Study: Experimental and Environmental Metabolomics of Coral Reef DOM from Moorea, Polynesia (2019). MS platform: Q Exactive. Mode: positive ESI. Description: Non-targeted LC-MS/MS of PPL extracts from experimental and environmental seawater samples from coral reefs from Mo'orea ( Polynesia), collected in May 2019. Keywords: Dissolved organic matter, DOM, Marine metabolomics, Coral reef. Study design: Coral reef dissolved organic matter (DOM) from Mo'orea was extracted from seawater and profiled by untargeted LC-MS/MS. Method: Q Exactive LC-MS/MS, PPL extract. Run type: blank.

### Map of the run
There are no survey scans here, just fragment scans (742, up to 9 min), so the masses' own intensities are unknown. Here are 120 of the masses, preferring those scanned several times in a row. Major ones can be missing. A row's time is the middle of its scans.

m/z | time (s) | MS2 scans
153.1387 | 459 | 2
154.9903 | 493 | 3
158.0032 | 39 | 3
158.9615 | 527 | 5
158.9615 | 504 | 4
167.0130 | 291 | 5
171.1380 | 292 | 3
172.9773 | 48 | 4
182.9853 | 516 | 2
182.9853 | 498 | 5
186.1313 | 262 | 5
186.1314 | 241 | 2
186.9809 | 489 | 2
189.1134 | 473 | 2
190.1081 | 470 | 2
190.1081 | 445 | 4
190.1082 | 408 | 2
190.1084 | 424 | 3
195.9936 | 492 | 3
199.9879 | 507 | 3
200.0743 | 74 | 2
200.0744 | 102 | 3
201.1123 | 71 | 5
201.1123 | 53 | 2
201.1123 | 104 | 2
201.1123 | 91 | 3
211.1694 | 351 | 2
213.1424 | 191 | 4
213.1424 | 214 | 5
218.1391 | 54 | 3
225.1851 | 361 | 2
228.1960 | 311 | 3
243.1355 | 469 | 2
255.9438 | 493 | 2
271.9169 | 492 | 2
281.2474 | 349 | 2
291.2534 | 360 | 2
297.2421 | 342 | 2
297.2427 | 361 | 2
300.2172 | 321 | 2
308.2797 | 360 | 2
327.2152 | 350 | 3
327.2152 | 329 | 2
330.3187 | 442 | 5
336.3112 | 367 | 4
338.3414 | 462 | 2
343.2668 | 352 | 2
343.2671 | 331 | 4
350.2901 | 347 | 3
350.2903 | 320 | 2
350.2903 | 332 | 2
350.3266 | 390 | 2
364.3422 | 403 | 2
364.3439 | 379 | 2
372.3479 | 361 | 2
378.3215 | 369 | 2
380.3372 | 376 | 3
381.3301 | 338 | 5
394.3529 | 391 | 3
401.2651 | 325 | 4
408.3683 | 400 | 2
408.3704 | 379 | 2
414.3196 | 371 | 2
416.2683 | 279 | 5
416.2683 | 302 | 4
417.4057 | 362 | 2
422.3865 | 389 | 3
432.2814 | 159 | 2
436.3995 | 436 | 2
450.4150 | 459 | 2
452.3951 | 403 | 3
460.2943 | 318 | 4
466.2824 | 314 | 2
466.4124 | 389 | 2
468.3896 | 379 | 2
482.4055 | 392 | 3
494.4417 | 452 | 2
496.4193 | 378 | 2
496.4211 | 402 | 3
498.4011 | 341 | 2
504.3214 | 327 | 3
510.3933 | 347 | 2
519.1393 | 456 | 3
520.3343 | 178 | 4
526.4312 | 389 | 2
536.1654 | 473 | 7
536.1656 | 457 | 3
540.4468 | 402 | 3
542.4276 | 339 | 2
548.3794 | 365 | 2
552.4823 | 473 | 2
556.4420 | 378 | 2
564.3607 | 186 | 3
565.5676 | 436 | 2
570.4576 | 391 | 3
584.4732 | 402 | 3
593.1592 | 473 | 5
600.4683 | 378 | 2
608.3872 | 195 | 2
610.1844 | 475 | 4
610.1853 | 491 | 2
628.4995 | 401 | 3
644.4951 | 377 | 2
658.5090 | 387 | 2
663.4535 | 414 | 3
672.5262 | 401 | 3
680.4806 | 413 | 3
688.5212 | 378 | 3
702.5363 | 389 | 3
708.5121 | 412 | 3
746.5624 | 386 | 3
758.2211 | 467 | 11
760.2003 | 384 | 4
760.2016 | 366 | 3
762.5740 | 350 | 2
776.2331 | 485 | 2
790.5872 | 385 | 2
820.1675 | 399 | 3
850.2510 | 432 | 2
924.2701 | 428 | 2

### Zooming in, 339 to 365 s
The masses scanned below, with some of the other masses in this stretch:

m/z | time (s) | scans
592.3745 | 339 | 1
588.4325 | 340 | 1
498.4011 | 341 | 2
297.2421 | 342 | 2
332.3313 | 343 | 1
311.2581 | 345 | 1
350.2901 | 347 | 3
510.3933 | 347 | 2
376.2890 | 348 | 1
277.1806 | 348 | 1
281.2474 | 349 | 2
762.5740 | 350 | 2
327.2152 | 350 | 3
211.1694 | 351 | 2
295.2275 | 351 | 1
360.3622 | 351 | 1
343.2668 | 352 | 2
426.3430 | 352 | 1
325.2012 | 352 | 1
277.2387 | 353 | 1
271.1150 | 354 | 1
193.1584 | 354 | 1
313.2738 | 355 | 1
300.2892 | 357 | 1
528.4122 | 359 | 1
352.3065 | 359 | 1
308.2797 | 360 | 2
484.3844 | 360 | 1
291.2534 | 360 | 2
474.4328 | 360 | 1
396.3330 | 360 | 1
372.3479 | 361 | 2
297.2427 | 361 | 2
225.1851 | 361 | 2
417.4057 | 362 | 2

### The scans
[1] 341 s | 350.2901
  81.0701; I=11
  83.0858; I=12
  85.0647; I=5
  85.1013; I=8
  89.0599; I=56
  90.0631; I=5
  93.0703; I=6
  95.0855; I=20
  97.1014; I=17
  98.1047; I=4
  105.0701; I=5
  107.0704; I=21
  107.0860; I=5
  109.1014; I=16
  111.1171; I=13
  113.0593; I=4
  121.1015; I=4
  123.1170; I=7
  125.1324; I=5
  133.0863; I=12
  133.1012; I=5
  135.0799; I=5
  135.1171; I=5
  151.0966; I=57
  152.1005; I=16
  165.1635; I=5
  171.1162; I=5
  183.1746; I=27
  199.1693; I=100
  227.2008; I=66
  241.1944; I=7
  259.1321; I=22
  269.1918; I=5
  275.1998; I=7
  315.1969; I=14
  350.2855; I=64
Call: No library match. Candidate ion formulas, none certain: C18H40NO5+ 0.08. Fragments with one fitting formula: 135.1171 C10H15+, 125.1324 C9H17+, 123.1170 C9H15+, 111.1171 C8H15+, 109.1014 C8H13+, 107.0860 C8H11+, 107.0704 C4H11O3+, 97.1014 C7H13+, 95.0855 C7H11+, 93.0703 C7H9+, 89.0599 C4H9O2+, 85.1013 C6H13+, 83.0858 C6H11+, 81.0701 C6H9+. Often a marker: 89.0599 (polyethylene glycol unit); isomers are possible.

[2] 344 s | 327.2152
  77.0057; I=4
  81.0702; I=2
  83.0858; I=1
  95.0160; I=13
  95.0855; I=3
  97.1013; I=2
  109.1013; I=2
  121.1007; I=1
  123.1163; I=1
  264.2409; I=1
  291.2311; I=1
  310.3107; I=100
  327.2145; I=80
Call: Tentative composition C16H32NaO5+. This ion alone may not settle the call. Much of the strong signal is not assigned to this ion.

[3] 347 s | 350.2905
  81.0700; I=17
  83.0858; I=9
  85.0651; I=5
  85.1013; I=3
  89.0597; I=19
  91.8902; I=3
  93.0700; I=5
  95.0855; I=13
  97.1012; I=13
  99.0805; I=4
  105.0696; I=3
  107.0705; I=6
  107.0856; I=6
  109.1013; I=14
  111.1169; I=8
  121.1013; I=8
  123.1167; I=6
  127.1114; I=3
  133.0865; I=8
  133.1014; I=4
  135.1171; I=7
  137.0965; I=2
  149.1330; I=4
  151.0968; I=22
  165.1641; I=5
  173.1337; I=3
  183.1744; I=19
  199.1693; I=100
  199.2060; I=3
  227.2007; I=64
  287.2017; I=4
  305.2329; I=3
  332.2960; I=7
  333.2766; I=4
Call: Ion C18H40NO5+, likely [M+NH4]+ of C18H36O5; structure open.

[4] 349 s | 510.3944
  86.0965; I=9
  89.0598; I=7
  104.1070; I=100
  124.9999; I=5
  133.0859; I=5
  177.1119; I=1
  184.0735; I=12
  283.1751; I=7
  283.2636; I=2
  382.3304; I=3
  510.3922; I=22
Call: Ion C26H57NO6P+, likely [M+H]+ of C26H56NO6P; structure open. (p = 0.96). Class: Glycerophospholipids.
Annotated peaks:
86.0965 C5H12N+
104.1070 C5H14NO+
124.9999 C2H6O4P+
184.0735 C5H15NO4P+
510.3922 C26H57NO6P+ precursor

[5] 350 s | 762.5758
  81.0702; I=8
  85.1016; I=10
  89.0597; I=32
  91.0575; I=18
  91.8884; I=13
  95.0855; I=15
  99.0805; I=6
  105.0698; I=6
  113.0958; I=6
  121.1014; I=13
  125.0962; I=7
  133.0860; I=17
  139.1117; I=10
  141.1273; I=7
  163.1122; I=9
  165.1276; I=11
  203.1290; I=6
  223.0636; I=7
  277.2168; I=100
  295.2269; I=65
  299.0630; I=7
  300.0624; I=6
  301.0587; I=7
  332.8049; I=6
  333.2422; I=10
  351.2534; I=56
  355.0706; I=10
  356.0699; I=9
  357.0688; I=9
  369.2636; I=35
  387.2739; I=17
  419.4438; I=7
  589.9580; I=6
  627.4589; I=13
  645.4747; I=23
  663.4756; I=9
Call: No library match. No formula scored well. Fragments with one fitting formula: 121.1014 C9H13+, 105.0698 C8H9+, 95.0855 C7H11+, 89.0597 C4H9O2+, 85.1016 C6H13+, 81.0702 C6H9+. Often a marker: 89.0597 (polyethylene glycol unit); isomers are possible.

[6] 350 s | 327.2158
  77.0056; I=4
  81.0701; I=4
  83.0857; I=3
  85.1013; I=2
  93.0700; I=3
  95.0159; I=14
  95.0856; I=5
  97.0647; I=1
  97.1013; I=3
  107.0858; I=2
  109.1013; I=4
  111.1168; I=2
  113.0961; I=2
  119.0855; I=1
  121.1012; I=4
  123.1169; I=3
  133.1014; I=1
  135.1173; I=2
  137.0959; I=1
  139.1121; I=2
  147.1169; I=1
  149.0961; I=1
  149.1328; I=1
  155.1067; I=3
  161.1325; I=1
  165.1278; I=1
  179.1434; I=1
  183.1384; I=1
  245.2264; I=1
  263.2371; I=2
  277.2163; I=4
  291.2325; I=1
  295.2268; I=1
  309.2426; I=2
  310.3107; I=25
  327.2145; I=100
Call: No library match. No formula scored well. Fragments with one fitting formula: 135.1173 C10H15+, 123.1169 C9H15+, 121.1012 C9H13+, 119.0855 C9H11+, 111.1168 C8H15+, 109.1013 C8H13+, 107.0858 C8H11+, 97.1013 C7H13+, 95.0856 C7H11+, 93.0700 C7H9+, 85.1013 C6H13+, 83.0857 C6H11+, 81.0701 C6H9+.

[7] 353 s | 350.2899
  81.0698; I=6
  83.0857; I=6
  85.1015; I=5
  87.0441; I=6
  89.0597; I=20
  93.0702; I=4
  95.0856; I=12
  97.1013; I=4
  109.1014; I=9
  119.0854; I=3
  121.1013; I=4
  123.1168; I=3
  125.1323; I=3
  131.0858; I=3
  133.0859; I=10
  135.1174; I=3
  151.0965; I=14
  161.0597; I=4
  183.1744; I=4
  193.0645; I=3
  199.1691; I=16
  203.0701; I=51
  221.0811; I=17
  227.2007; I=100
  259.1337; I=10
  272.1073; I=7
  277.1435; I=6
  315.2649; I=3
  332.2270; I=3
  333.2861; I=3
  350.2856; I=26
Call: Tentative composition C18H40NO5+. This scan alone may not settle the call. Much of the strong signal is not assigned to this ion.

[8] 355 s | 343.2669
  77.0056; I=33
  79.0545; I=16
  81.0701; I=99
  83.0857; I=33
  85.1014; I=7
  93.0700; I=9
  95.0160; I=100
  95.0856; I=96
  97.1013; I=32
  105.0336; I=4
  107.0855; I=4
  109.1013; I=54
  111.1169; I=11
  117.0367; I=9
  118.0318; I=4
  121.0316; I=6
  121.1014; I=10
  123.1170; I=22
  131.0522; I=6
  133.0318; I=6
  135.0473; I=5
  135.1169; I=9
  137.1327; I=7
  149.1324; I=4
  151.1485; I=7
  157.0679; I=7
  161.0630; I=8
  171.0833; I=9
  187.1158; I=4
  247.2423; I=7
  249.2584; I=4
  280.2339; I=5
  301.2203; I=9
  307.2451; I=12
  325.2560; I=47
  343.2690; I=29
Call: Ion C20H39O2S+, likely [M+H]+ of C20H38O2S; structure open. (p = 0.80).
Annotated peaks:
77.0056 C2H5OS+
79.0545 C6H7+
81.0701 C6H9+
83.0857 C6H11+
85.1014 C6H13+
93.0700 C7H9+
95.0160 C2H7O2S+
95.0856 C7H11+
97.1013 C7H13+
107.0855 C8H11+
109.1013 C8H13+
111.1169 C8H15+
117.0367 C5H9OS+
121.0316 C4H9O2S+
121.1014 C9H13+
123.1170 C9H15+
131.0522 C6H11OS+
133.0318 C5H9O2S+
135.0473 C5H11O2S+
135.1169 C10H15+
137.1327 C10H17+
149.1324 C11H17+
151.1485 C11H19+ (C9H20O2S lost)
157.0679 C8H13OS+ (C12H26O lost)
161.0630 C7H13O2S+ (C13H26 lost)
171.0833 C9H15OS+ (C11H24O lost)
187.1158 C10H19OS+ (C10H20O lost)
247.2423 C18H31+
301.2203 C17H33O2S+ (C3H6 lost)
307.2451 C20H35S+ (2 H2O lost)
325.2560 C20H37OS+ (H2O lost)
343.2690 C20H39O2S+ precursor

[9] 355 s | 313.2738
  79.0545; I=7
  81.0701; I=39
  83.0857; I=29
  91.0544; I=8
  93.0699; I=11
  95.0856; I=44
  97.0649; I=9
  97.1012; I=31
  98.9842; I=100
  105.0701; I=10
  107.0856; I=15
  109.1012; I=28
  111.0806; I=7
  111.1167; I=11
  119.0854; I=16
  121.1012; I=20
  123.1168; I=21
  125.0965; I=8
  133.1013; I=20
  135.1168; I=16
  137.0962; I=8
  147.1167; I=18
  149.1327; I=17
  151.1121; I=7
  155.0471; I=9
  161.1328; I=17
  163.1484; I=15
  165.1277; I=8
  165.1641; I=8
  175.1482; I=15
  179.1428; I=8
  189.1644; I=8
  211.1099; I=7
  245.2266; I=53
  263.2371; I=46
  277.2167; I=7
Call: Composition C19H37O3+; not identified further. (p = 1.00). Class: Fatty Acyls.
Annotated peaks:
79.0545 C6H7+
81.0701 C6H9+
83.0857 C6H11+
91.0544 C7H7+
93.0699 C7H9+
95.0856 C7H11+
97.0649 C6H9O+
97.1012 C7H13+
105.0701 C8H9+
107.0856 C8H11+
109.1012 C8H13+
111.0806 C7H11O+
111.1167 C8H15+
119.0854 C9H11+
121.1012 C9H13+
123.1168 C9H15+ (C10H22O3 lost)
125.0965 C8H13O+ (C11H24O2 lost)
135.1168 C10H15+
137.0962 C9H13O+
147.1167 C11H15+
149.1327 C11H17+
151.1121 C10H15O+
161.1328 C12H17+
163.1484 C12H19+
165.1277 C11H17O+
165.1641 C12H21+ (C7H16O3 lost)
245.2266 C18H29+
263.2371 C18H31O+

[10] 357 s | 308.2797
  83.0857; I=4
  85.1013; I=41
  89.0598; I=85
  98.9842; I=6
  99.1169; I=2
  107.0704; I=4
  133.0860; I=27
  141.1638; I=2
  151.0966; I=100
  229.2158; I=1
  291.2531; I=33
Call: [M+NH4]+ of C16H34O4; a weak lead is 2-[2-(2-decoxyethoxy)ethoxy]ethanol, CCCCCCCCCCOCCOCCOCCO or something close to it. (p = 0.56). Class: Organooxygen compounds.
Annotated peaks:
83.0857 C6H11+
85.1013 C6H13+
107.0704 C4H11O3+
151.0966 C6H15O4+ (C10H23N lost)
291.2531 C16H35O4+ (NH3 lost)

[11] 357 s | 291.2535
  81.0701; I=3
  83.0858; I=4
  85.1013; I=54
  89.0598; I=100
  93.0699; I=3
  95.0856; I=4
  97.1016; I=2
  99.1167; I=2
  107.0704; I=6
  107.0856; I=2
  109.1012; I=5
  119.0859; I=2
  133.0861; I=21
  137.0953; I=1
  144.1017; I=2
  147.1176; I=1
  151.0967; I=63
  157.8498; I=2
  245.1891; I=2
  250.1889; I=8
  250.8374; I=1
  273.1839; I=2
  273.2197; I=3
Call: Comes out with scan 10, and the two masses fit one molecule, C16H34O4, as [M+NH4]+ there and [M+H]+ here. The ion is then C16H35O4+.
Annotated peaks:
83.0858 C6H11+
85.1013 C6H13+
95.0856 C7H11+
107.0704 C4H11O3+ (C12H24O lost)
109.1012 C8H13+
151.0967 C6H15O4+ (C10H20 lost)

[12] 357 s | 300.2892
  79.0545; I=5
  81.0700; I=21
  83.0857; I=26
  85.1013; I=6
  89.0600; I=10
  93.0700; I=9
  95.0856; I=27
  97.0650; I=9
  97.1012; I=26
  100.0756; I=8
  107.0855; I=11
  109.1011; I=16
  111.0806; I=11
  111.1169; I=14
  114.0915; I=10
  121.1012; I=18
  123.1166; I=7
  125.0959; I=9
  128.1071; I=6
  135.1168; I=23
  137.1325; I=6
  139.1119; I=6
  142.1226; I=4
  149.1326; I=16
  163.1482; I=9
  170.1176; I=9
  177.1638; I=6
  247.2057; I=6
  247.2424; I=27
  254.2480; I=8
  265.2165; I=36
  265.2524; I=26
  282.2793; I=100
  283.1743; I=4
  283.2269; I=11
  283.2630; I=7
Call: Composition C18H38NO2+; not identified further. (p = 0.98).
Annotated peaks:
79.0545 C6H7+
81.0700 C6H9+
83.0857 C6H11+
85.1013 C6H13+
93.0700 C7H9+
95.0856 C7H11+
97.0650 C6H9O+
97.1012 C7H13+
100.0756 C5H10NO+
107.0855 C8H11+
109.1011 C8H13+
111.0806 C7H11O+
111.1169 C8H15+ (C10H23NO2 lost)
114.0915 C6H12NO+ (C12H26O lost)
121.1012 C9H13+
123.1166 C9H15+
125.0959 C8H13O+
128.1071 C7H14NO+ (C11H24O lost)
135.1168 C10H15+
137.1325 C10H17+
139.1119 C9H15O+
142.1226 C8H16NO+ (C10H22O lost)
149.1326 C11H17+
163.1482 C12H19+
247.2424 C18H31+ (2 H2O + NH3 lost)
254.2480 C16H32NO+ (C2H6O lost)
265.2524 C18H33O+ (H2O + NH3 lost)
282.2793 C18H36NO+ (H2O lost)
283.2630 C18H35O2+ (NH3 lost)
Possible structures for C18H37NO2 [M+H]+ (probability):
12-hydroxyoctadecanamide, CCCCCCC(O)CCCCCCCCCCC(N)=O 6%
10-hydroxyoctadecanamide, CCCCCCCCC(O)CCCCCCCCC(N)=O 5%
16-hydroxy-N,N-dimethylhexadecanamide, CN(C)C(=O)CCCCCCCCCCCCCCCO 3%
none of these 86%

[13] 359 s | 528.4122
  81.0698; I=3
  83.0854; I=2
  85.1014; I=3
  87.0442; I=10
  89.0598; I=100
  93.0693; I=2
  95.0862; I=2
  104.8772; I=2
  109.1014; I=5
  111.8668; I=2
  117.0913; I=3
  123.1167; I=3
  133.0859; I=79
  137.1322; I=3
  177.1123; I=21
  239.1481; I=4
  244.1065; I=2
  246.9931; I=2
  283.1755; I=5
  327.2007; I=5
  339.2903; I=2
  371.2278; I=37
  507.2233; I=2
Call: Ion C26H58NO9+, likely [M+NH4]+ of C26H54O9; structure open. (p = 0.97). Class: Organooxygen compounds.
Annotated peaks:
87.0442 C4H7O2+
89.0598 C4H9O2+
109.1014 C8H13+
177.1123 C8H17O4+
283.1755 C12H27O7+
327.2007 C14H31O8+
371.2278 C16H35O9+ (C10H23N lost)
Possible structures for C26H54O9 [M+NH4]+ (probability):
CCCCCCCCCCOCCOCCOCCOCCOCCOCCOCCOCCO 12%
CCCCCCC(CCC)OCCOCCOCCOCCOCCOCCOCCOCCO 7%
CCCCCCCCC(C)OCCOCCOCCOCCOCCOCCOCCOCCO (in silico) 4%
none of these 77%

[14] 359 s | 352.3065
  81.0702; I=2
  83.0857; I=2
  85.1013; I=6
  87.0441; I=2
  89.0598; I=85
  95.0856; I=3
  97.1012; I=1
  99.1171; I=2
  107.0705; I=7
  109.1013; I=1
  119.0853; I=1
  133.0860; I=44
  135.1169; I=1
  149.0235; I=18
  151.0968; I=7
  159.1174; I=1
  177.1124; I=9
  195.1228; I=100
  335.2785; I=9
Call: Ion C18H42NO5+, likely [M+NH4]+ of C18H38O5; structure open. (p = 0.89). Class: Organooxygen compounds. This scan alone may not settle the call.
Annotated peaks:
85.1013 C6H13+
107.0705 C4H11O3+
151.0968 C6H15O4+
195.1228 C8H19O5+ (C10H23N lost)
335.2785 C18H39O5+ (NH3 lost)
Possible structures for C18H38O5 [M+NH4]+ (probability):
2-[2-[2-(2-decoxyethoxy)ethoxy]ethoxy]ethanol, CCCCCCCCCCOCCOCCOCCOCCO 33%
2-[2-[2-[2-(8-methylnonoxy)ethoxy]ethoxy]ethoxy]ethanol, CC(C)CCCCCCCOCCOCCOCCOCCO 4%
none of these 63%

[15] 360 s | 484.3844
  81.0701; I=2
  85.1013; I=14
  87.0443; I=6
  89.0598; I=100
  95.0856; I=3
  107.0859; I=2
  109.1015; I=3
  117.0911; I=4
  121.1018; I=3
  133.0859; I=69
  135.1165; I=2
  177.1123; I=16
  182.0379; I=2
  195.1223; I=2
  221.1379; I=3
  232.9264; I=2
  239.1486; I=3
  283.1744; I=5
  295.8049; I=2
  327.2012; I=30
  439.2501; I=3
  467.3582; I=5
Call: [M+NH4]+ of C24H50O8; a weak lead is CCCCCCCCCCOCCOCCOCCOCCOCCOCCOCCO or something close to it. (p = 0.63). Class: Organooxygen compounds.
Annotated peaks:
85.1013 C6H13+
87.0443 C4H7O2+
89.0598 C4H9O2+
177.1123 C8H17O4+
283.1744 C12H27O7+
327.2012 C14H31O8+ (C10H23N lost)
467.3582 C24H51O8+ (NH3 lost)

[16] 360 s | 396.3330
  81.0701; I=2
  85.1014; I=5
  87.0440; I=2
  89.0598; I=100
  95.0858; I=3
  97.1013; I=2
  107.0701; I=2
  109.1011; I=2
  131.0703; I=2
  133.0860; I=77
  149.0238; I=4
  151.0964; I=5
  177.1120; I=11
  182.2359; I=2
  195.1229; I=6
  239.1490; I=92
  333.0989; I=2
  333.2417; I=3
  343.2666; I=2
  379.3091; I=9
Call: [M+NH4]+ of C20H42O6; a weak lead is 2-[2-[2-[2-(2-decoxyethoxy)ethoxy]ethoxy]ethoxy]ethanol, CCCCCCCCCCOCCOCCOCCOCCOCCO or something close to it. (p = 0.57). Class: Organooxygen compounds.
Annotated peaks:
85.1014 C6H13+
89.0598 C4H9O2+
151.0964 C6H15O4+
177.1120 C8H17O4+
195.1229 C8H19O5+
239.1490 C10H23O6+ (C10H23N lost)

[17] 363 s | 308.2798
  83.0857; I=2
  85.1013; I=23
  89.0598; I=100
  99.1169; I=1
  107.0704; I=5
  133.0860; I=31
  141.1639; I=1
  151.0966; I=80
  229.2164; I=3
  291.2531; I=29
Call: [M+NH4]+ of C16H34O4; a weak lead is 2-[2-(2-decoxyethoxy)ethoxy]ethanol, CCCCCCCCCCOCCOCCOCCO or something close to it. (p = 0.56). Class: Organooxygen compounds.
Annotated peaks:
85.1013 C6H13+
107.0704 C4H11O3+
151.0966 C6H15O4+ (C10H23N lost)
291.2531 C16H35O4+ (NH3 lost)

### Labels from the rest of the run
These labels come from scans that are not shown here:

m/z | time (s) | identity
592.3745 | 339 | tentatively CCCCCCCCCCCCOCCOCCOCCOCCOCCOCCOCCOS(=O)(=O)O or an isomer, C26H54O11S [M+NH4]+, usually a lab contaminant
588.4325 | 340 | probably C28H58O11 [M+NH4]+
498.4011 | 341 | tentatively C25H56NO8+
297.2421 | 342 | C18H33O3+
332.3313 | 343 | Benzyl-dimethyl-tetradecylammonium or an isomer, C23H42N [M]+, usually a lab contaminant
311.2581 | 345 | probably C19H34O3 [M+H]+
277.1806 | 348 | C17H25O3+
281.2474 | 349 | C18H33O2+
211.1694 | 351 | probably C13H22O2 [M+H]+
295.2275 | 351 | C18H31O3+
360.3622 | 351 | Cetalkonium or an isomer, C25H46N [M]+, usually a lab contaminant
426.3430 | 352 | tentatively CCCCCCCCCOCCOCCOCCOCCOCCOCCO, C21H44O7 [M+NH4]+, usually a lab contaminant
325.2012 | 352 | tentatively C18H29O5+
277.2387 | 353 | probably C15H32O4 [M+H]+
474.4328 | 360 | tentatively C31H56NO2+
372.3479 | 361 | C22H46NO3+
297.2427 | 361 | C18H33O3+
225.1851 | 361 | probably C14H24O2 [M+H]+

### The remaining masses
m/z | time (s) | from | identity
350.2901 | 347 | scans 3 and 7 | probably C18H36O5 [M+NH4]+
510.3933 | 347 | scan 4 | probably C26H56NO6P [M+H]+
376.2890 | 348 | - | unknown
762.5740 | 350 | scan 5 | unknown
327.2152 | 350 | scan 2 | tentatively C16H32NaO5+ (the spectrum may be mixed)
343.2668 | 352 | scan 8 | probably C20H38O2S [M+H]+
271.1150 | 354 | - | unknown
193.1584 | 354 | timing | probably [M+H-H2O]+ of the molecule that gives 211.1694 (C13H22O2)
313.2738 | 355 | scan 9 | C19H37O3+
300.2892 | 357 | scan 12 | C18H38NO2+
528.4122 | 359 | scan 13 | probably C26H54O9 [M+NH4]+
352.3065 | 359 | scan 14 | probably C18H38O5 [M+NH4]+
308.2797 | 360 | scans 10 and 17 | tentatively 2-[2-(2-decoxyethoxy)ethoxy]ethanol or an isomer, C16H34O4 [M+NH4]+, usually a lab contaminant
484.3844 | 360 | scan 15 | tentatively CCCCCCCCCCOCCOCCOCCOCCOCCOCCOCCO or an isomer, C24H50O8 [M+NH4]+, usually a lab contaminant
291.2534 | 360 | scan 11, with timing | probably [M+H]+ of the molecule that gives 308.2797 (tentatively 2-[2-(2-decoxyethoxy)ethoxy]ethanol or an isomer), usually a lab contaminant
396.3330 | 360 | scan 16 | tentatively 2-[2-[2-[2-(2-decoxyethoxy)ethoxy]ethoxy]ethoxy]ethanol or an isomer, C20H42O6 [M+NH4]+, usually a lab contaminant
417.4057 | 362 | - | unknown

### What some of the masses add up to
- At 351 s, 2 masses probably come from one molecule, C13H22O2: 211.1694 [M+H]+ and 193.1584 [M+H-H2O]+.
- At 360 s, 2 masses probably come from one molecule, tentatively 2-[2-(2-decoxyethoxy)ethoxy]ethanol or an isomer (C16H34O4), usually a lab contaminant: 308.2797 [M+NH4]+ and 291.2534 [M+H]+.